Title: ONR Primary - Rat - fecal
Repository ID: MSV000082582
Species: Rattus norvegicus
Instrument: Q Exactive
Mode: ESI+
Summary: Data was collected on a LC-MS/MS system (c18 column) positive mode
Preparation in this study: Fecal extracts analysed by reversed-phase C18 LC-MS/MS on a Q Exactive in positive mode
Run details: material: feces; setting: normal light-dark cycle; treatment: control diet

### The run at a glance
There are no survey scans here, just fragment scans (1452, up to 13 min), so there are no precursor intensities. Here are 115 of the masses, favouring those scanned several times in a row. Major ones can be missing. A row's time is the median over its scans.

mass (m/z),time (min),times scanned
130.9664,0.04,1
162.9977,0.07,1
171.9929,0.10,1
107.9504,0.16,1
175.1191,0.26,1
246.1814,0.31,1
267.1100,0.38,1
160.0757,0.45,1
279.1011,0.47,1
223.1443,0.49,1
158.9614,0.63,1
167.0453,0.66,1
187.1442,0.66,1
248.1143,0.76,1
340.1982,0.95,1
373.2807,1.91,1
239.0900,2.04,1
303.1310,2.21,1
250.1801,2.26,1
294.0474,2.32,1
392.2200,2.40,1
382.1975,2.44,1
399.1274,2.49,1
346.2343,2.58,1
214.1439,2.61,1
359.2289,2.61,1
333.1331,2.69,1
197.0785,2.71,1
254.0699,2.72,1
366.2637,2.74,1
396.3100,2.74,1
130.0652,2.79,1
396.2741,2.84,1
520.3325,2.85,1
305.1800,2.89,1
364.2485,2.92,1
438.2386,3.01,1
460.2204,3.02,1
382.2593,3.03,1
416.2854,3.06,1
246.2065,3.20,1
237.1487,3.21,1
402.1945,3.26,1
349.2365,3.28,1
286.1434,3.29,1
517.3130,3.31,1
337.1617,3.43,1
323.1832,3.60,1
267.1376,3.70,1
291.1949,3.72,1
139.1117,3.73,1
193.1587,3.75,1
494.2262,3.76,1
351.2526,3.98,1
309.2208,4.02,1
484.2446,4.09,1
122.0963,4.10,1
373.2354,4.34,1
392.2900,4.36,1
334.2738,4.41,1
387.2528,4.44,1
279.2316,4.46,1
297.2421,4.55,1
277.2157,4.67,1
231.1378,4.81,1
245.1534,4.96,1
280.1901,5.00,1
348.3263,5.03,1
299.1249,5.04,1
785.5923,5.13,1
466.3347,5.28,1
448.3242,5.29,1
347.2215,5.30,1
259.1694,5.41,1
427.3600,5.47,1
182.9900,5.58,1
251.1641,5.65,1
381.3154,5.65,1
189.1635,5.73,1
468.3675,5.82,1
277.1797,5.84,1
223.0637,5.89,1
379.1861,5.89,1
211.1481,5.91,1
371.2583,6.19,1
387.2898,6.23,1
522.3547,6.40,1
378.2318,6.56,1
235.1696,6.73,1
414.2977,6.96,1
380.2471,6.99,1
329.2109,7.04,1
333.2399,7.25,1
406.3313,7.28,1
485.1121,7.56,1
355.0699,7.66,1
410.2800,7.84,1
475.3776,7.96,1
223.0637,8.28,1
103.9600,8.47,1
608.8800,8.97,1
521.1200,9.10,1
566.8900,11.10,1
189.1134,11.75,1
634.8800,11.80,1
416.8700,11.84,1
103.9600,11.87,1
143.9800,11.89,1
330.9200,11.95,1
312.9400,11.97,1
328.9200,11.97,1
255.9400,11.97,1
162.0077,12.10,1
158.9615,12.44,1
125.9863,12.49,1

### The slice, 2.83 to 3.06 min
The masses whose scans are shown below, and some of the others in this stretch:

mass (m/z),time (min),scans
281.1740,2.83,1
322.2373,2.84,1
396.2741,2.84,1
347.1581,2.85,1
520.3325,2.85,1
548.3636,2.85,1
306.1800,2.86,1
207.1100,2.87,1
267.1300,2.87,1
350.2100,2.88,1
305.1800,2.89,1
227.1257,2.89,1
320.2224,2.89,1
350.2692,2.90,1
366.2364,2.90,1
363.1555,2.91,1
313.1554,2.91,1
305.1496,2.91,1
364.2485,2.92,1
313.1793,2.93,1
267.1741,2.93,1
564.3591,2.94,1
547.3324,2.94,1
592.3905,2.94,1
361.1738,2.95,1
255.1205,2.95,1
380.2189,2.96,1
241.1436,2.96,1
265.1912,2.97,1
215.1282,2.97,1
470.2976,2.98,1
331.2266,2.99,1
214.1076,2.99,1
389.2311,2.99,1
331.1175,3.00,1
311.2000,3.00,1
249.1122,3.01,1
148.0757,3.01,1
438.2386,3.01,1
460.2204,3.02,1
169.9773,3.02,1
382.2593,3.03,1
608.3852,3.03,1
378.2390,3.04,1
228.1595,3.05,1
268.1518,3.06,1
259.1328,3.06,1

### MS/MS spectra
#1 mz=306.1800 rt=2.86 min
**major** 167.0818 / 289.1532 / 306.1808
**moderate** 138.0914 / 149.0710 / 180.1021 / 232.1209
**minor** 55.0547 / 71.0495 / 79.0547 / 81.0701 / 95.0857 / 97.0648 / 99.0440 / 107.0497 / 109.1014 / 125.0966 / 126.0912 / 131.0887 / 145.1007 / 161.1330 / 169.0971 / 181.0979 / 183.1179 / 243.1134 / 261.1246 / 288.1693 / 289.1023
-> Ion formula probably C16H24N3O3+.
Annotated peaks:
55.0547 C4H7+
71.0495 C4H7O+
79.0547 C6H7+
81.0701 C6H9+
95.0857 C7H11+
97.0648 C6H9O+
99.0440 C5H7O2+
107.0497 C7H7O+ loss of C9H17N3O2
109.1014 C8H13+ loss of C8H11N3O3
125.0966 C8H13O+ loss of C8H11N3O2
126.0912 C7H12NO+ loss of C9H12N2O2
138.0914 C8H12NO+ loss of C8H12N2O2
145.1007 C11H13+ loss of C5H11N3O3
149.0710 C8H9N2O+ loss of C8H15NO2
161.1330 C12H17+ loss of C4H7N3O3
167.0818 C8H11N2O2+ loss of C8H13NO
169.0971 C8H13N2O2+ loss of C8H11NO
180.1021 C10H14NO2+ loss of C6H10N2O
181.0979 C9H13N2O2+ loss of C7H11NO
183.1179 C14H15+ loss of C2H9N3O3
232.1209 C13H16N2O2+•
243.1134 C14H15N2O2+
261.1246 C14H17N2O3+ loss of C2H7N
306.1808 precursor

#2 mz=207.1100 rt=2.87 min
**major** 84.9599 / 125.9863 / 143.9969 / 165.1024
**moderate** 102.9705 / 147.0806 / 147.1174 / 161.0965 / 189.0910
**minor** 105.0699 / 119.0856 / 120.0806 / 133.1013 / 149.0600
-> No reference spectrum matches. No confident formula. Fragments with one fitting formula: 165.1024 C9H13N2O+, 147.1174 C11H15+.

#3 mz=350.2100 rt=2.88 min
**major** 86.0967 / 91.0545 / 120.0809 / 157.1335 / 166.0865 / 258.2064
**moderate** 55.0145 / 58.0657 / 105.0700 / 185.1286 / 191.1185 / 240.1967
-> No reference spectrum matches. Formula candidates: C15H32N3O4S+, score 0.53. Top candidate: [M+H]+ of C15H31N3O4S. Under C15H32N3O4S+: fragment formulas: 258.2064 C14H28NO3+, 240.1967 C14H26NO2+, 191.1185 C11H15N2O+, 185.1286 C9H17N2O2+, 166.0865 C9H12NO2+, 157.1335 C8H17N2O+, 120.0809 C8H10N+, 105.0700 C8H9+, 91.0545 C7H7+, 86.0967 C5H12N+, 58.0657 C3H8N+.

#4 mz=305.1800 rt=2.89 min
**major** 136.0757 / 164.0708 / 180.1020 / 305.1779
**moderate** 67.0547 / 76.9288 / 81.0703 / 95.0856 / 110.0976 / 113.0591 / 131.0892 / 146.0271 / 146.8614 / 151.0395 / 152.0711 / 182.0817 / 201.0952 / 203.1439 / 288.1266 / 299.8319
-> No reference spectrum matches. No confident formula. Fragments with one fitting formula: 95.0856 C7H11+, 81.0703 C6H9+, 67.0547 C5H7+.

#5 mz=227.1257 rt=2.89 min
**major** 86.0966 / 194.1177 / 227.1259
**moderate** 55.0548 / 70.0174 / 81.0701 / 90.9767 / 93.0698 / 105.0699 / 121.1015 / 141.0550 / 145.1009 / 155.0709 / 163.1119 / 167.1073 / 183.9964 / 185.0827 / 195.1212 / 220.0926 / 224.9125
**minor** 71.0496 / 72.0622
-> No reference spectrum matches. No confident formula. Fragments with one fitting formula: 155.0709 C8H11O3+, 93.0698 C7H9+, 86.0966 C5H12N+, 71.0496 C4H7O+, 55.0548 C4H7+.

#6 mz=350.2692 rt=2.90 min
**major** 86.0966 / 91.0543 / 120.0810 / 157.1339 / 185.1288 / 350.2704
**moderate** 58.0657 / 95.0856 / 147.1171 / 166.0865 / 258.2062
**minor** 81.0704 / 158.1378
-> Likely formula C21H36NO3 ([M]+, ion C21H36NO3+).
Structure candidates for C21H36NO3 [M]+, most likely first:
C[N+](C)(CCCCCCCCCCC(O)C(=O)O)Cc1ccccc1 (in silico): 0.19
other: 0.81
Annotated peaks:
58.0657 C3H8N+
86.0966 C5H12N+
91.0543 C7H7+
95.0856 C7H11+
120.0810 C8H10N+
147.1171 C11H15+
166.0865 C9H12NO2+ loss of C12H24O
258.2062 C14H28NO3+ loss of C7H8
350.2704 precursor

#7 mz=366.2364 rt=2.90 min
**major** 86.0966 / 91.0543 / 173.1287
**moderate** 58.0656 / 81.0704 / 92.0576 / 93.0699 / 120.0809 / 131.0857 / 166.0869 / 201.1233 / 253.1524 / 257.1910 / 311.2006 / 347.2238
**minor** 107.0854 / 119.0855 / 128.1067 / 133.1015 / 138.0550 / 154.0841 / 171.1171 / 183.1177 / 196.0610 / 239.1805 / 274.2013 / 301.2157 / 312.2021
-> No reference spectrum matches. No confident formula. Fragments with one fitting formula: 131.0857 C10H11+, 120.0809 C8H10N+, 93.0699 C7H9+, 91.0543 C7H7+, 86.0966 C5H12N+, 81.0704 C6H9+, 58.0656 C3H8N+.

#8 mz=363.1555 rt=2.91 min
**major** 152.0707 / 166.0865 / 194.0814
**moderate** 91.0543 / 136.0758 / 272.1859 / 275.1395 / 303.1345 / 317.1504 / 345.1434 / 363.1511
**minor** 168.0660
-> Ion formula probably C18H23N2O6+.
Annotated peaks:
91.0543 C7H7+
136.0758 C8H10NO+
152.0707 C8H10NO2+
166.0865 C9H12NO2+ loss of C9H11NO4
168.0660 C8H10NO3+ loss of C10H13NO3
194.0814 C10H12NO3+ loss of C8H11NO3
275.1395 C15H19N2O3+ loss of C3H4O3
303.1345 C16H19N2O4+ loss of C2H4O2
317.1504 C17H21N2O4+ loss of CH2O2
345.1434 C18H21N2O5+ loss of H2O

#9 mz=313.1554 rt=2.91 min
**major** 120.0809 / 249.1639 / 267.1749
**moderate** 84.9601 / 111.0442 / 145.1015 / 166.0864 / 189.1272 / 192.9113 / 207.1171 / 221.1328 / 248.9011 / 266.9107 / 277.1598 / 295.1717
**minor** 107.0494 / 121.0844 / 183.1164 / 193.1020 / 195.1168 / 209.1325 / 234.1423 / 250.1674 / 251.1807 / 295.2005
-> [M+H]+ of C18H20N2O3; probably Phe-Phe, NC(Cc1ccccc1)C(=O)NC(Cc1ccccc1)C(=O)O or a near isomer. Likely class: Carboxylic acids and derivatives.
Annotated peaks:
111.0442 C6H7O2+
120.0809 C8H10N+ loss of C10H11NO3
145.1015 C11H13+ loss of C7H8N2O3
166.0864 C9H12NO2+ loss of C9H9NO
189.1272 C13H17O+ loss of C5H4N2O2
207.1171 C16H15+ loss of C2H6N2O3
221.1328 C17H17+ loss of CH4N2O3

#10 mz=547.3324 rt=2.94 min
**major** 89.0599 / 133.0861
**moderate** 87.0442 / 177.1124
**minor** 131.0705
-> Likely dodecaethylene glycol, OCCOCCOCCOCCOCCOCCOCCOCCOCCOCCOCCOCCO (C24H50O13, [M+H]+). Likely class: Organooxygen compounds.
Structure candidates for C24H50O13 [M+H]+, most likely first:
dodecaethylene glycol, OCCOCCOCCOCCOCCOCCOCCOCCOCCOCCOCCOCCO: 0.84
other: 0.16
Annotated peaks:
87.0442 C4H7O2+
89.0599 C4H9O2+ from *CCOCCO
133.0861 C6H13O3+ from *CCOCCOCCO
177.1124 C8H17O4+ from *CCOCCOCCOCCO

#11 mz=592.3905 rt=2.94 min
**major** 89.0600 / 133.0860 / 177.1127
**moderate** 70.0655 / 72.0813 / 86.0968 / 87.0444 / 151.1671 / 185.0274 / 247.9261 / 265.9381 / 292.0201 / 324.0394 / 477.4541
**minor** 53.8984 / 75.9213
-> Likely formula C26H54O13 ([M+NH4]+, ion C26H58NO13+). Likely class: Organooxygen compounds.
Structure candidates for C26H54O13 [M+NH4]+, most likely first:
CCOCCOCCOCCOCCOCCOCCOCCOCCOCCOCCOCCOCCO: 0.16
OCCOCCOCCOCCOCCOCCCCOCCOCCOCCOCCOCCOCCO: 0.09
other: 0.75
Annotated peaks:
87.0444 C4H7O2+
89.0600 C4H9O2+
133.0860 C6H13O3+
177.1127 C8H17O4+

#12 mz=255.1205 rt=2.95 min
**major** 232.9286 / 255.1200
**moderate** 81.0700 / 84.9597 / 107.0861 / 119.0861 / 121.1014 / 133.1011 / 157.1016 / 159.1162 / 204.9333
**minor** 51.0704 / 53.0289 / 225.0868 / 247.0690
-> Likely inorganic or metal-containing ion. A better scan would help confirm this.

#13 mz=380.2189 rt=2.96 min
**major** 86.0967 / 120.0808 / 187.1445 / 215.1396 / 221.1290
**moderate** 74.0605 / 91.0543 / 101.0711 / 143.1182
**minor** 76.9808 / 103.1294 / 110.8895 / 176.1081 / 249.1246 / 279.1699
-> Likely formula C19H29N3O5 ([M+H]+, ion C19H30N3O5+). Likely class: Polypeptides.
Structure candidates for C19H29N3O5 [M+H]+, most likely first:
Thr-Phe-Ile, CCC(C)C(NC(=O)C(Cc1ccccc1)NC(=O)C(N)C(C)O)C(=O)O: 0.16
Thr-Phe-Leu, CC(C)CC(NC(=O)C(Cc1ccccc1)NC(=O)C(N)C(C)O)C(=O)O: 0.05
other: 0.79
Annotated peaks:
74.0605 C3H8NO+
86.0967 C5H12N+
91.0543 C7H7+
101.0711 C4H9N2O+
120.0808 C8H10N+
143.1182 C7H15N2O+
187.1445 C9H19N2O2+ loss of C10H11NO3
215.1396 C10H19N2O3+ loss of C9H11NO2
221.1290 C12H17N2O2+ loss of C7H13NO3
249.1246 C13H17N2O3+ loss of C6H13NO2

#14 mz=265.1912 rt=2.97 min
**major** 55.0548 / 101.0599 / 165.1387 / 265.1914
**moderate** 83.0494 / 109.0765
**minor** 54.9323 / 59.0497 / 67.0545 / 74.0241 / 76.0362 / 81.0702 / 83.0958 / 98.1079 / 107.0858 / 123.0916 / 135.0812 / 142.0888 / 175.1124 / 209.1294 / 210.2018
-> Ion formula probably C15H25N2O2+.
Annotated peaks:
55.0548 C4H7+
59.0497 C3H7O+
67.0545 C5H7+ loss of C10H18N2O2
74.0241 C2H4NO2+ loss of C13H21N
81.0702 C6H9+ loss of C9H16N2O2
83.0494 C5H7O+ loss of C10H18N2O
101.0599 C5H9O2+ loss of C10H16N2
107.0858 C8H11+ loss of C7H14N2O2
109.0765 C6H9N2+ loss of C9H16O2
123.0916 C7H11N2+ loss of C8H14O2
135.0812 C9H11O+ loss of C6H14N2O
165.1387 C10H17N2+ loss of C5H8O2
175.1124 C12H15O+ loss of C3H10N2O
209.1294 C11H17N2O2+ loss of C4H8
265.1914 precursor

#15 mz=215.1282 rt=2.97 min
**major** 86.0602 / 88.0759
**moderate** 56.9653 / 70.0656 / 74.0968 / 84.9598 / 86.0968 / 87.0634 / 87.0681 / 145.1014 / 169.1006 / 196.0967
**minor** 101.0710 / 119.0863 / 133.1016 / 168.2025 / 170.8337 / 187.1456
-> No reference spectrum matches. No confident formula. Fragments with one fitting formula: 169.1006 C13H13+, 86.0968 C5H12N+, 74.0968 C4H12N+, 70.0656 C4H8N+.

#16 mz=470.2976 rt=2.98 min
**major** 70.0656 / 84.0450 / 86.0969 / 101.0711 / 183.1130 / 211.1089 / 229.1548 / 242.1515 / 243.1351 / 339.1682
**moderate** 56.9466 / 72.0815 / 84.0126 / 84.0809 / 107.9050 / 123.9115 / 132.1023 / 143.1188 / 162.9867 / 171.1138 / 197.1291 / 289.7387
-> Likely formula C22H39N5O6 ([M+H]+, ion C22H40N5O6+).
Annotated peaks:
70.0656 C4H8N+
72.0815 C4H10N+
84.0450 C4H6NO+
84.0809 C5H10N+
86.0969 C5H12N+
101.0711 C4H9N2O+
132.1023 C6H14NO2+
143.1188 C7H15N2O+
171.1138 C8H15N2O2+
183.1130 C9H15N2O2+
197.1291 C10H17N2O2+
211.1089 C10H15N2O3+
229.1548 C11H21N2O3+
243.1351 C11H19N2O4+

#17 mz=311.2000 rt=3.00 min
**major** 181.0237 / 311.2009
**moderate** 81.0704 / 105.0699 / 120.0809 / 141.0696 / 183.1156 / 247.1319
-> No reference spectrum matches. No confident formula. Fragments with one fitting formula: 141.0696 C11H9+, 120.0809 C8H10N+, 105.0699 C8H9+, 81.0704 C6H9+.

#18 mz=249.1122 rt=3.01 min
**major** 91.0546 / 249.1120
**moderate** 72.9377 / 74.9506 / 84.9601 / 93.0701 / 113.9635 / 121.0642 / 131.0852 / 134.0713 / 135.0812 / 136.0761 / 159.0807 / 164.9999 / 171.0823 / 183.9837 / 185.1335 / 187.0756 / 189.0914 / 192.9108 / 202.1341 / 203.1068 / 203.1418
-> Composition C14H17O4+; not identified further.

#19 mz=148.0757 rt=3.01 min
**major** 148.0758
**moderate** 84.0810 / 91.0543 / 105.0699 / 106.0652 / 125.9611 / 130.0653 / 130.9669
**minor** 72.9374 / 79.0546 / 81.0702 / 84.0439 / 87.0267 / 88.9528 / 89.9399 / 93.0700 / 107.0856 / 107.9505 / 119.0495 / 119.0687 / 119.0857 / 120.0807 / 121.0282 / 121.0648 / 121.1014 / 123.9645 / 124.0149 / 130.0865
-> Composition C9H10NO+; not identified further.

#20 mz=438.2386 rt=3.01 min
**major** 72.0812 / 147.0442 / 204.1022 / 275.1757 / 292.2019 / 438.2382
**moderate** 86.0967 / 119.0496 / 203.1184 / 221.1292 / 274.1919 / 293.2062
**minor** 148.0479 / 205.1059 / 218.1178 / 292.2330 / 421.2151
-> Tentative: Dicoumaroyl Spermidine (C25H31N3O4, [M+H]+), O=C(C=Cc1ccc(O)cc1)NCCCCNCCCNC(=O)C=Cc1ccc(O)cc1, or a close isomer. Class: Benzene and substituted derivatives.
Annotated peaks:
72.0812 C4H10N+
119.0496 C8H7O+
147.0442 C9H7O2+
203.1184 C12H15N2O+
204.1022 C12H14NO2+
221.1292 C12H17N2O2+
274.1919 C16H24N3O+ loss of C9H8O3
275.1757 C16H23N2O2+ loss of C9H9NO2
292.2019 C16H26N3O2+ loss of C9H6O2
438.2382 precursor

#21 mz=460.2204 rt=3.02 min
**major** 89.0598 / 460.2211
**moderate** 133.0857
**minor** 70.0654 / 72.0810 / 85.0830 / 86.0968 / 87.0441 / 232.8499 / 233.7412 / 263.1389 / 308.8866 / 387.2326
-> Comes out with scan 20, and the two masses fit one molecule, C25H31N3O4, as [M+H]+ there and [M+Na]+ here. Tentatively Dicoumaroyl Spermidine, O=C(C=Cc1ccc(O)cc1)NCCCCNCCCNC(=O)C=Cc1ccc(O)cc1 or a related isomer (C25H31N3O4, [M+Na]+). Another ion of the same compound would help confirm this.
Annotated peaks:
70.0654 C4H8N+
72.0810 C4H10N+
86.0968 C5H12N+
87.0441 C4H7O2+
263.1389 C14H19N2O3+ loss of C11H12NNaO
460.2211 precursor

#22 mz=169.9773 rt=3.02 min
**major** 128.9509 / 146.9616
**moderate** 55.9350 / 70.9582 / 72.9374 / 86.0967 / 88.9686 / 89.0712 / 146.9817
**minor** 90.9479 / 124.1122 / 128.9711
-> Likely inorganic or metal-containing ion.

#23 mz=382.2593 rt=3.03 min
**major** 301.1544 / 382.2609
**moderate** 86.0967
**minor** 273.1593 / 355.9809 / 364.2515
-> Composition C21H36NO5+; not identified further. A better scan would help confirm this. Much of the strong signal is not assigned to this ion.

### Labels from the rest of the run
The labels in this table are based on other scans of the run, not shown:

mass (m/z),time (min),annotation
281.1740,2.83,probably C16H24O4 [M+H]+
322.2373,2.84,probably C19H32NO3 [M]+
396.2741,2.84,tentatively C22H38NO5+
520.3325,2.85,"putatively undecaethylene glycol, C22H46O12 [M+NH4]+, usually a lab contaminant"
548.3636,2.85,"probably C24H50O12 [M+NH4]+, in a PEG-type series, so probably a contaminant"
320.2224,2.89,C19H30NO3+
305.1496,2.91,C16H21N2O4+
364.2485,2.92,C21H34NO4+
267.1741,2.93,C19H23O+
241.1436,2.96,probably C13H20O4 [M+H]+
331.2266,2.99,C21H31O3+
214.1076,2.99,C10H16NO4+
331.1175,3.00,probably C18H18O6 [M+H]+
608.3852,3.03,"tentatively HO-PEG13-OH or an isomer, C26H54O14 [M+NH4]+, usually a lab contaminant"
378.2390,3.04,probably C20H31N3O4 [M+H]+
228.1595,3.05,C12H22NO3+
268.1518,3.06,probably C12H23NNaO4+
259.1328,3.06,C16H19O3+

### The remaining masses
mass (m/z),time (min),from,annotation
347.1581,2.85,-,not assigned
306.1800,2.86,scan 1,tentatively C16H24N3O3+
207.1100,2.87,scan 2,not assigned
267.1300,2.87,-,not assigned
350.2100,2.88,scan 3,not assigned
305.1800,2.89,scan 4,not assigned
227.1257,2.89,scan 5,not assigned
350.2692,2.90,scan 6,probably C21H36NO3 [M]+
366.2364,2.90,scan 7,not assigned
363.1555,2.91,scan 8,tentatively C18H23N2O6+
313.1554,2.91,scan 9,"likely Phe-Phe or an isomer, C18H20N2O3 [M+H]+"
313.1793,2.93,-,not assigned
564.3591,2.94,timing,"probably [M+NH4]+ of the molecule that gives 547.3324 (likely dodecaethylene glycol), usually a lab contaminant"
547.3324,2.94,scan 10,"likely dodecaethylene glycol, C24H50O13 [M+H]+, usually a lab contaminant"
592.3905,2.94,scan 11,"probably C26H54O13 [M+NH4]+, in a PEG-type series, so probably a contaminant"
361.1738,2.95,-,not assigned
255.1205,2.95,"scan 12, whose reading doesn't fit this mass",not assigned
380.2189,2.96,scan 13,probably C19H29N3O5 [M+H]+
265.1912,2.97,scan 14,tentatively C15H25N2O2+
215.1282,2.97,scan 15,not assigned
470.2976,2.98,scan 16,probably C22H39N5O6 [M+H]+
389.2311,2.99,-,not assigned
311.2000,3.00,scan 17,not assigned
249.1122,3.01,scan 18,probably C14H17O4+
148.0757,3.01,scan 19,probably C9H10NO+
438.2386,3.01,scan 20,"tentatively Dicoumaroyl Spermidine or an isomer, C25H31N3O4 [M+H]+"
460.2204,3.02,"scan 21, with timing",probably [M+Na]+ of the molecule that gives 438.2386 (tentatively Dicoumaroyl Spermidine or an isomer)
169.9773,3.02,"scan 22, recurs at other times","probably an inorganic or metal-containing ion (perhaps background, or a peak's tail)"
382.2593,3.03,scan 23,probably C21H36NO5+ (the spectrum may be mixed)

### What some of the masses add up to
- At 2.94 min, 2 masses probably come from one molecule, likely dodecaethylene glycol (C24H50O13), usually a lab contaminant: 547.3324 [M+H]+ and 564.3591 [M+NH4]+.
- At 3.01 min, 2 masses probably come from one molecule, tentatively Dicoumaroyl Spermidine or an isomer (C25H31N3O4): 438.2386 [M+H]+ and 460.2204 [M+Na]+.